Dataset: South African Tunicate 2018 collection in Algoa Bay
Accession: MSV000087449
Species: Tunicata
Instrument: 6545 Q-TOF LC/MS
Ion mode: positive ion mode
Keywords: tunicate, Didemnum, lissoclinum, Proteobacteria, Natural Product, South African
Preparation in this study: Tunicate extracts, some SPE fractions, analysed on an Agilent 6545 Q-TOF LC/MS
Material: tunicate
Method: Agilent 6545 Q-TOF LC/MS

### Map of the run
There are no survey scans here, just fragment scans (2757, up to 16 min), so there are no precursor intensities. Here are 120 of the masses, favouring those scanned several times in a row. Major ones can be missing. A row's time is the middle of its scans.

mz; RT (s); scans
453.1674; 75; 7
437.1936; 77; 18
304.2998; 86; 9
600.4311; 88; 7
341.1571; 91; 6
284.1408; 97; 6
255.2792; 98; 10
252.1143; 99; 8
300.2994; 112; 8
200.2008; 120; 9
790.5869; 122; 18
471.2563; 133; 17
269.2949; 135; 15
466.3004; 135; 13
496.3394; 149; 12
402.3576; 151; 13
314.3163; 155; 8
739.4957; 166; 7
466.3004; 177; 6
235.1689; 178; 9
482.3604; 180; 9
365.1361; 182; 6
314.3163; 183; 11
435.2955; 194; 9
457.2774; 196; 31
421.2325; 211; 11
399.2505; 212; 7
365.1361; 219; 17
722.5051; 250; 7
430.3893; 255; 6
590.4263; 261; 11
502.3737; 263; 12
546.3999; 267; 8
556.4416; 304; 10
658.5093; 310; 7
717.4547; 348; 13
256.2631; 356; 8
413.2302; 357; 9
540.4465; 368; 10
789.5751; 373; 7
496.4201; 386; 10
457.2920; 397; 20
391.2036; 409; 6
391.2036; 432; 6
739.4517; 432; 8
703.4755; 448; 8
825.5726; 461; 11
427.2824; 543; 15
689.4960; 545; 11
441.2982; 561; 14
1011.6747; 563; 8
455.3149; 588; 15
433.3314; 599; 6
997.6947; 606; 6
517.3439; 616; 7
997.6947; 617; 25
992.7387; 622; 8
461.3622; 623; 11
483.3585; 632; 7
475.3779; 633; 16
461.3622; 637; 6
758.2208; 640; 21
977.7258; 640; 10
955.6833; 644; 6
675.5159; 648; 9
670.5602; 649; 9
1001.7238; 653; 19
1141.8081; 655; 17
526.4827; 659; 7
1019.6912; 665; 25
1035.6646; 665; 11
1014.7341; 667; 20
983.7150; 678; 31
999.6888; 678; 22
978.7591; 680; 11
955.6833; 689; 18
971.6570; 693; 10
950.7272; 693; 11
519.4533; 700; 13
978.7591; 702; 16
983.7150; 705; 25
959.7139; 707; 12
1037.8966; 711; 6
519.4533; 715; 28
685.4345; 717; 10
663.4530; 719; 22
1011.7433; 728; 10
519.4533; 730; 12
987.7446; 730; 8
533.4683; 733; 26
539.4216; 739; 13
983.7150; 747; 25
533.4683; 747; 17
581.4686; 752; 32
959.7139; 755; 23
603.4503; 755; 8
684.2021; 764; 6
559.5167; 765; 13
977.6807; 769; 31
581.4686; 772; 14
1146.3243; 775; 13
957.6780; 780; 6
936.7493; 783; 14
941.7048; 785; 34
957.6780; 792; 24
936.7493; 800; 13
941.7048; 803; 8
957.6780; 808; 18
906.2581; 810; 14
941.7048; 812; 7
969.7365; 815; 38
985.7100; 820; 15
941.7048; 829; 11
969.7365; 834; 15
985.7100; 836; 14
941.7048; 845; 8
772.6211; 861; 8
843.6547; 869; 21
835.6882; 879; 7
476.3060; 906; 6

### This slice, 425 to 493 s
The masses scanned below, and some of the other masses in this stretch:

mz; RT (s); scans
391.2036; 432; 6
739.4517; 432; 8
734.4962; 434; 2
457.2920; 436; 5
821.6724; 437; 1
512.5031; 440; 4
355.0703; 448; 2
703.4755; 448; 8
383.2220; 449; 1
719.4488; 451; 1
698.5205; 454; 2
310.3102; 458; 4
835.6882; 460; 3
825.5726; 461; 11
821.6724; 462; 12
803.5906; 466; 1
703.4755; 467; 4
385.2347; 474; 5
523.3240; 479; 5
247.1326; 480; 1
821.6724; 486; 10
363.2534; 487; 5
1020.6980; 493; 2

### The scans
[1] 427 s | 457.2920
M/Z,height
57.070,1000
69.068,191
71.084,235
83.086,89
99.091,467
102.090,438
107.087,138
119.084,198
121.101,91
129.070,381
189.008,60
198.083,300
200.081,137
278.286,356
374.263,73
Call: By mass alone: 129.070 C10H9+, 121.101 C9H13+, 99.091 C5H11N2+, 83.086 C6H11+, 57.070 C4H9+.

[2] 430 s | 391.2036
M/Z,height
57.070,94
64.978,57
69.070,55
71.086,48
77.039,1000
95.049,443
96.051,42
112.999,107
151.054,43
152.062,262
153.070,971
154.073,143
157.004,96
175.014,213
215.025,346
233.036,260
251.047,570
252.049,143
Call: C22H32O4P+; most likely C22H31O4P as [M+H]+. No structure assigned. Likely class: Organic phosphoric acids and derivatives.
Peak assignments:
  m/z 57.070 C4H9+
  m/z 69.070 C5H9+
  m/z 71.086 C5H11+
  m/z 77.039 C6H5+
  m/z 95.049 C6H7O+
  m/z 112.999 CH6O4P+
  m/z 151.054 C12H7+
  m/z 152.062 C12H8+•
  m/z 153.070 C12H9+
  m/z 157.004 C6H6O3P+
  m/z 233.036 C12H10O3P+
  m/z 251.047 C12H12O4P+

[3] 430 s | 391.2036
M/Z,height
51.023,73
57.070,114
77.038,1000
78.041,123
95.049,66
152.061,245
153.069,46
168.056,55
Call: Best ion formula, uncertain: C22H32O4P+.
Peak assignments:
  m/z 51.023 C4H3+
  m/z 57.070 C4H9+
  m/z 77.038 C6H5+
  m/z 95.049 C6H7O+
  m/z 152.061 C12H8+•
  m/z 153.069 C12H9+
Chance of each structure for C22H31O4P [M+H]+:
  25% Isodecyl diphenyl phosphate, CC(C)CCCCCCCOP(=O)(Oc1ccccc1)Oc1ccccc1
  3% decyl diphenyl phosphate, CCCCCCCCCCOP(=O)(Oc1ccccc1)Oc1ccccc1
  72% other

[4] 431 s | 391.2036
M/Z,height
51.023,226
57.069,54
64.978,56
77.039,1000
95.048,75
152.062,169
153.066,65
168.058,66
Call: Best ion formula, uncertain: C22H32O4P+. Likely class: Organic phosphoric acids and derivatives.
Peak assignments:
  m/z 51.023 C4H3+
  m/z 57.069 C4H9+
  m/z 77.039 C6H5+
  m/z 152.062 C12H8+•
Chance of each structure for C22H31O4P [M+H]+:
  25% Isodecyl diphenyl phosphate, CC(C)CCCCCCCOP(=O)(Oc1ccccc1)Oc1ccccc1
  3% decyl diphenyl phosphate, CCCCCCCCCCOP(=O)(Oc1ccccc1)Oc1ccccc1
  72% other

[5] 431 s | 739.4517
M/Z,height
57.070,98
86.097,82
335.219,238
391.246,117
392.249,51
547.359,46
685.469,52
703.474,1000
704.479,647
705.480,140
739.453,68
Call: Mass differences fit HCl to 703.474. By mass alone: 86.097 C5H12N+, 57.070 C4H9+.

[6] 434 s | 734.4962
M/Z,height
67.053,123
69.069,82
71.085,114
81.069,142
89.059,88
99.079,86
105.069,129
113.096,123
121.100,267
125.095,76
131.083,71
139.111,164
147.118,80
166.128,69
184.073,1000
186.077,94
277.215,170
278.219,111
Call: Best ion formula, uncertain: C38H73NO10P+. Likely class: Glycerophospholipids.
Peak assignments:
  m/z 69.069 C5H9+
  m/z 71.085 C5H11+
  m/z 81.069 C6H9+
  m/z 105.069 C8H9+
  m/z 113.096 C7H13O+
  m/z 121.100 C9H13+
  m/z 125.095 C8H13O+
  m/z 139.111 C9H15O+
  m/z 147.118 C11H15+
  m/z 277.215 C18H29O2+

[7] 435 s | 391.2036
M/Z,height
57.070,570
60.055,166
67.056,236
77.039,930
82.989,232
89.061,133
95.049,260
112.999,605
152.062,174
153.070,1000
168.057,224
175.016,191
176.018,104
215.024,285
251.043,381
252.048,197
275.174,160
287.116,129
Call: Tentative: Isodecyl diphenyl phosphate (C22H31O4P, [M+H]+), CC(C)CCCCCCCOP(=O)(Oc1ccccc1)Oc1ccccc1, or a close isomer.
Peak assignments:
  m/z 57.070 C4H9+
  m/z 77.039 C6H5+
  m/z 95.049 C6H7O+
  m/z 152.062 C12H8+•
  m/z 153.070 C12H9+
  m/z 168.057 C12H8O+•
  m/z 175.016 C6H8O4P+

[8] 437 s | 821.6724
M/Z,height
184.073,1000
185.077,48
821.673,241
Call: Ion formula C45H94N2O8P+; adduct and structure open.

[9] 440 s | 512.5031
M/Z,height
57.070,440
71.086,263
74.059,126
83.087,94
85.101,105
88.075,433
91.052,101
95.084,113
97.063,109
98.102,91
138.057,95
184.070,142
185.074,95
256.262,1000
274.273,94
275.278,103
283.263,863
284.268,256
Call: Ion formula C32H66NO3+; adduct and structure open. Likely class: Fatty Acyls.
Peak assignments:
  m/z 57.070 C4H9+
  m/z 71.086 C5H11+
  m/z 85.101 C6H13+
  m/z 256.262 C16H34NO+
  m/z 274.273 C16H36NO2+
  m/z 283.263 C18H35O2+

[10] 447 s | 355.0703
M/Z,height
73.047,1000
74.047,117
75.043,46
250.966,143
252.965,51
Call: Likely siloxane background ion.

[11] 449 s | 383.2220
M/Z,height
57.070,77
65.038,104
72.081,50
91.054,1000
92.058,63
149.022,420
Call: By mass alone: 91.054 C7H7+, 72.081 C4H10N+, 65.038 C5H5+, 57.070 C4H9+. Commonly read as 91.054 (benzyl or tropylium), though other structures fit.

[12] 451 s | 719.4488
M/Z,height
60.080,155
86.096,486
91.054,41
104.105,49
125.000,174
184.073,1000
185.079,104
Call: By mass alone: 86.096 C5H12N+, 60.080 C3H10N+.

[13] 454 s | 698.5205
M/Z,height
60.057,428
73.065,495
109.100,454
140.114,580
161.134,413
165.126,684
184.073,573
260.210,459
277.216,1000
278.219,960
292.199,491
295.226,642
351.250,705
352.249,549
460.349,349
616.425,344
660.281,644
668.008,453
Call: No annotation.

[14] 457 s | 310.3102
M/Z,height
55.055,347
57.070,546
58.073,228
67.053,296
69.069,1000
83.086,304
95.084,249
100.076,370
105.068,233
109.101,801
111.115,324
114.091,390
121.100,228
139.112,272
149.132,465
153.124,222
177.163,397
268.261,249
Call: Probably FA 20:1 amide, C20H39NO, as [M+H]+.

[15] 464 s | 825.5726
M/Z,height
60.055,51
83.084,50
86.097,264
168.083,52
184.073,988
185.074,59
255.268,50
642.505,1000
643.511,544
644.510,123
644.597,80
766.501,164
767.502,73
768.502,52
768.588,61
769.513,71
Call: Best ion formula, uncertain: C43H83N2NaO9P+.
Peak assignments:
  m/z 86.097 C5H12N+
  m/z 255.268 C17H35O+
  m/z 766.501 C40H74NNaO9P+
  m/z 769.513 C39H75N2NaO9P+

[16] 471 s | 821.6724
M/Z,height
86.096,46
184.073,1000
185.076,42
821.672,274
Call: Ion formula C45H94N2O8P+; adduct and structure open. Likely class: Glycerophospholipids.
Peak assignments:
  m/z 86.096 C5H12N+
  m/z 821.672 C45H94N2O8P+ precursor

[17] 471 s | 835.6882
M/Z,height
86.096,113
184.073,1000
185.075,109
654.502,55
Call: Ion formula C46H96N2O8P+; adduct and structure open. Likely class: Glycerophospholipids.
Peak assignments:
  m/z 86.096 C5H12N+

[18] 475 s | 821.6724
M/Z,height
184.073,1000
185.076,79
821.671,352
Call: Ion formula C45H94N2O8P+; adduct and structure open.

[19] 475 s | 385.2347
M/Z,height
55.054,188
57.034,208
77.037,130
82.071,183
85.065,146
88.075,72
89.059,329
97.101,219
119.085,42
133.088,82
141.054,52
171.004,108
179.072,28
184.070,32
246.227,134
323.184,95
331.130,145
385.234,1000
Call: [M+Na]+ of C22H34O4; probably Diheptyl phthalate, CCCCCCCOC(=O)c1ccccc1C(=O)OCCCCCCC or a near isomer. Likely class: Benzene and substituted derivatives. Another ion of the same compound would help confirm this.
Peak assignments:
  m/z 55.054 C4H7+
  m/z 85.065 C5H9O+
  m/z 97.101 C7H13+
  m/z 119.085 C9H11+
  m/z 141.054 C7H9O3+
  m/z 385.234 C22H34NaO4+ precursor

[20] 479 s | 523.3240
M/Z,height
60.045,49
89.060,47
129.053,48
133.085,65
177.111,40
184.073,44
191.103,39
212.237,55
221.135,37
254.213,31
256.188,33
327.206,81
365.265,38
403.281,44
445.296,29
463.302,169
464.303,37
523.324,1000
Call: C27H48NaO8+; most likely C27H48O8 as [M+Na]+. No structure assigned.
Peak assignments:
  m/z 129.053 C4H10NaO3+
  m/z 191.103 C10H16NaO2+
  m/z 365.265 C20H38NaO4+
  m/z 403.281 C23H40NaO4+
  m/z 445.296 C27H41O5+
  m/z 463.302 C25H44NaO6+
  m/z 523.324 C27H48NaO8+ precursor
Chance of each structure for C27H48O8 [M+Na]+:
  40% 2,3-diacetyloxypropyl 12-acetyloxyoctadecanoate, CCCCCCC(CCCCCCCCCCC(=O)OCC(COC(C)=O)OC(C)=O)OC(C)=O
  8% CCCCCCCC(CCCCCCCCCC(=O)OCC(COC(C)=O)OC(C)=O)OC(C)=O
  52% other

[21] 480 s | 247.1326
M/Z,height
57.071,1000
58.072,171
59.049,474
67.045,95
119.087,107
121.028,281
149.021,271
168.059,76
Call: Best ion formula, uncertain: C15H19O3+.
Peak assignments:
  m/z 57.071 C4H9+
  m/z 59.049 C3H7O+
  m/z 121.028 C7H5O2+

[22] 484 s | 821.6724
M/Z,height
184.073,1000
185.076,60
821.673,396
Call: Ion formula C45H94N2O8P+; adduct and structure open. Likely class: Glycerophospholipids.

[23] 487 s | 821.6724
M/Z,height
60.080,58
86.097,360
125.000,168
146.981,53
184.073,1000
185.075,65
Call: Best ion formula, uncertain: C45H94N2O8P+.
Peak assignments:
  m/z 60.080 C3H10N+
  m/z 86.097 C5H12N+
  m/z 125.000 C2H6O4P+

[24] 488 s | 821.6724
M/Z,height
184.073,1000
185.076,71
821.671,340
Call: Ion formula C45H94N2O8P+; adduct and structure open. Likely class: Glycerophospholipids.

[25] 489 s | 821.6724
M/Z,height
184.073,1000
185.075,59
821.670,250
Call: Best ion formula, uncertain: C45H94N2O8P+. Likely class: Glycerophospholipids.

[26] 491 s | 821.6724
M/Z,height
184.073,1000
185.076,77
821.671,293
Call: Ion formula C45H94N2O8P+; adduct and structure open.

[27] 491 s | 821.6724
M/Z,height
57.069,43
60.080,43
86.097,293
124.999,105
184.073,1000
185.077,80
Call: Best ion formula, uncertain: C45H94N2O8P+.
Peak assignments:
  m/z 57.069 C4H9+
  m/z 60.080 C3H10N+
  m/z 86.097 C5H12N+
  m/z 124.999 C2H6O4P+

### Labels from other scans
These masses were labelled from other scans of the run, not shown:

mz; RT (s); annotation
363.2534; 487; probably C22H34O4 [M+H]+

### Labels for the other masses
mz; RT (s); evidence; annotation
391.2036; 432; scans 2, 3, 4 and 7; tentatively Isodecyl diphenyl phosphate or an isomer, C22H31O4P [M+H]+, usually a lab contaminant
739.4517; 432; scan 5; unknown
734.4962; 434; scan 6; tentatively C38H73NO10P+
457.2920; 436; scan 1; unknown
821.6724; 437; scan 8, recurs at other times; C45H94N2O8P+ (perhaps background, or a peak's tail)
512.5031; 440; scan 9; C32H66NO3+
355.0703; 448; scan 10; probably a siloxane background ion
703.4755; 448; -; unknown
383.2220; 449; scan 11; unknown
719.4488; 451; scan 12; unknown
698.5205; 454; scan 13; unknown
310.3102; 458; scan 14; likely FA 20:1 amide, C20H39NO [M+H]+
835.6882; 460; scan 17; C46H96N2O8P+
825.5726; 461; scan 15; tentatively C43H83N2NaO9P+
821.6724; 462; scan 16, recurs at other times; C45H94N2O8P+ (perhaps background, or a peak's tail)
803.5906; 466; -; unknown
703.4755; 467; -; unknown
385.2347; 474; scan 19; likely Diheptyl phthalate or an isomer, C22H34O4 [M+Na]+, usually a lab contaminant
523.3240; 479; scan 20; probably C27H48O8 [M+Na]+
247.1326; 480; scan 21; tentatively C15H19O3+
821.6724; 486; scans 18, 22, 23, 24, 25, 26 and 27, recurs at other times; C45H94N2O8P+ (perhaps background, or a peak's tail)
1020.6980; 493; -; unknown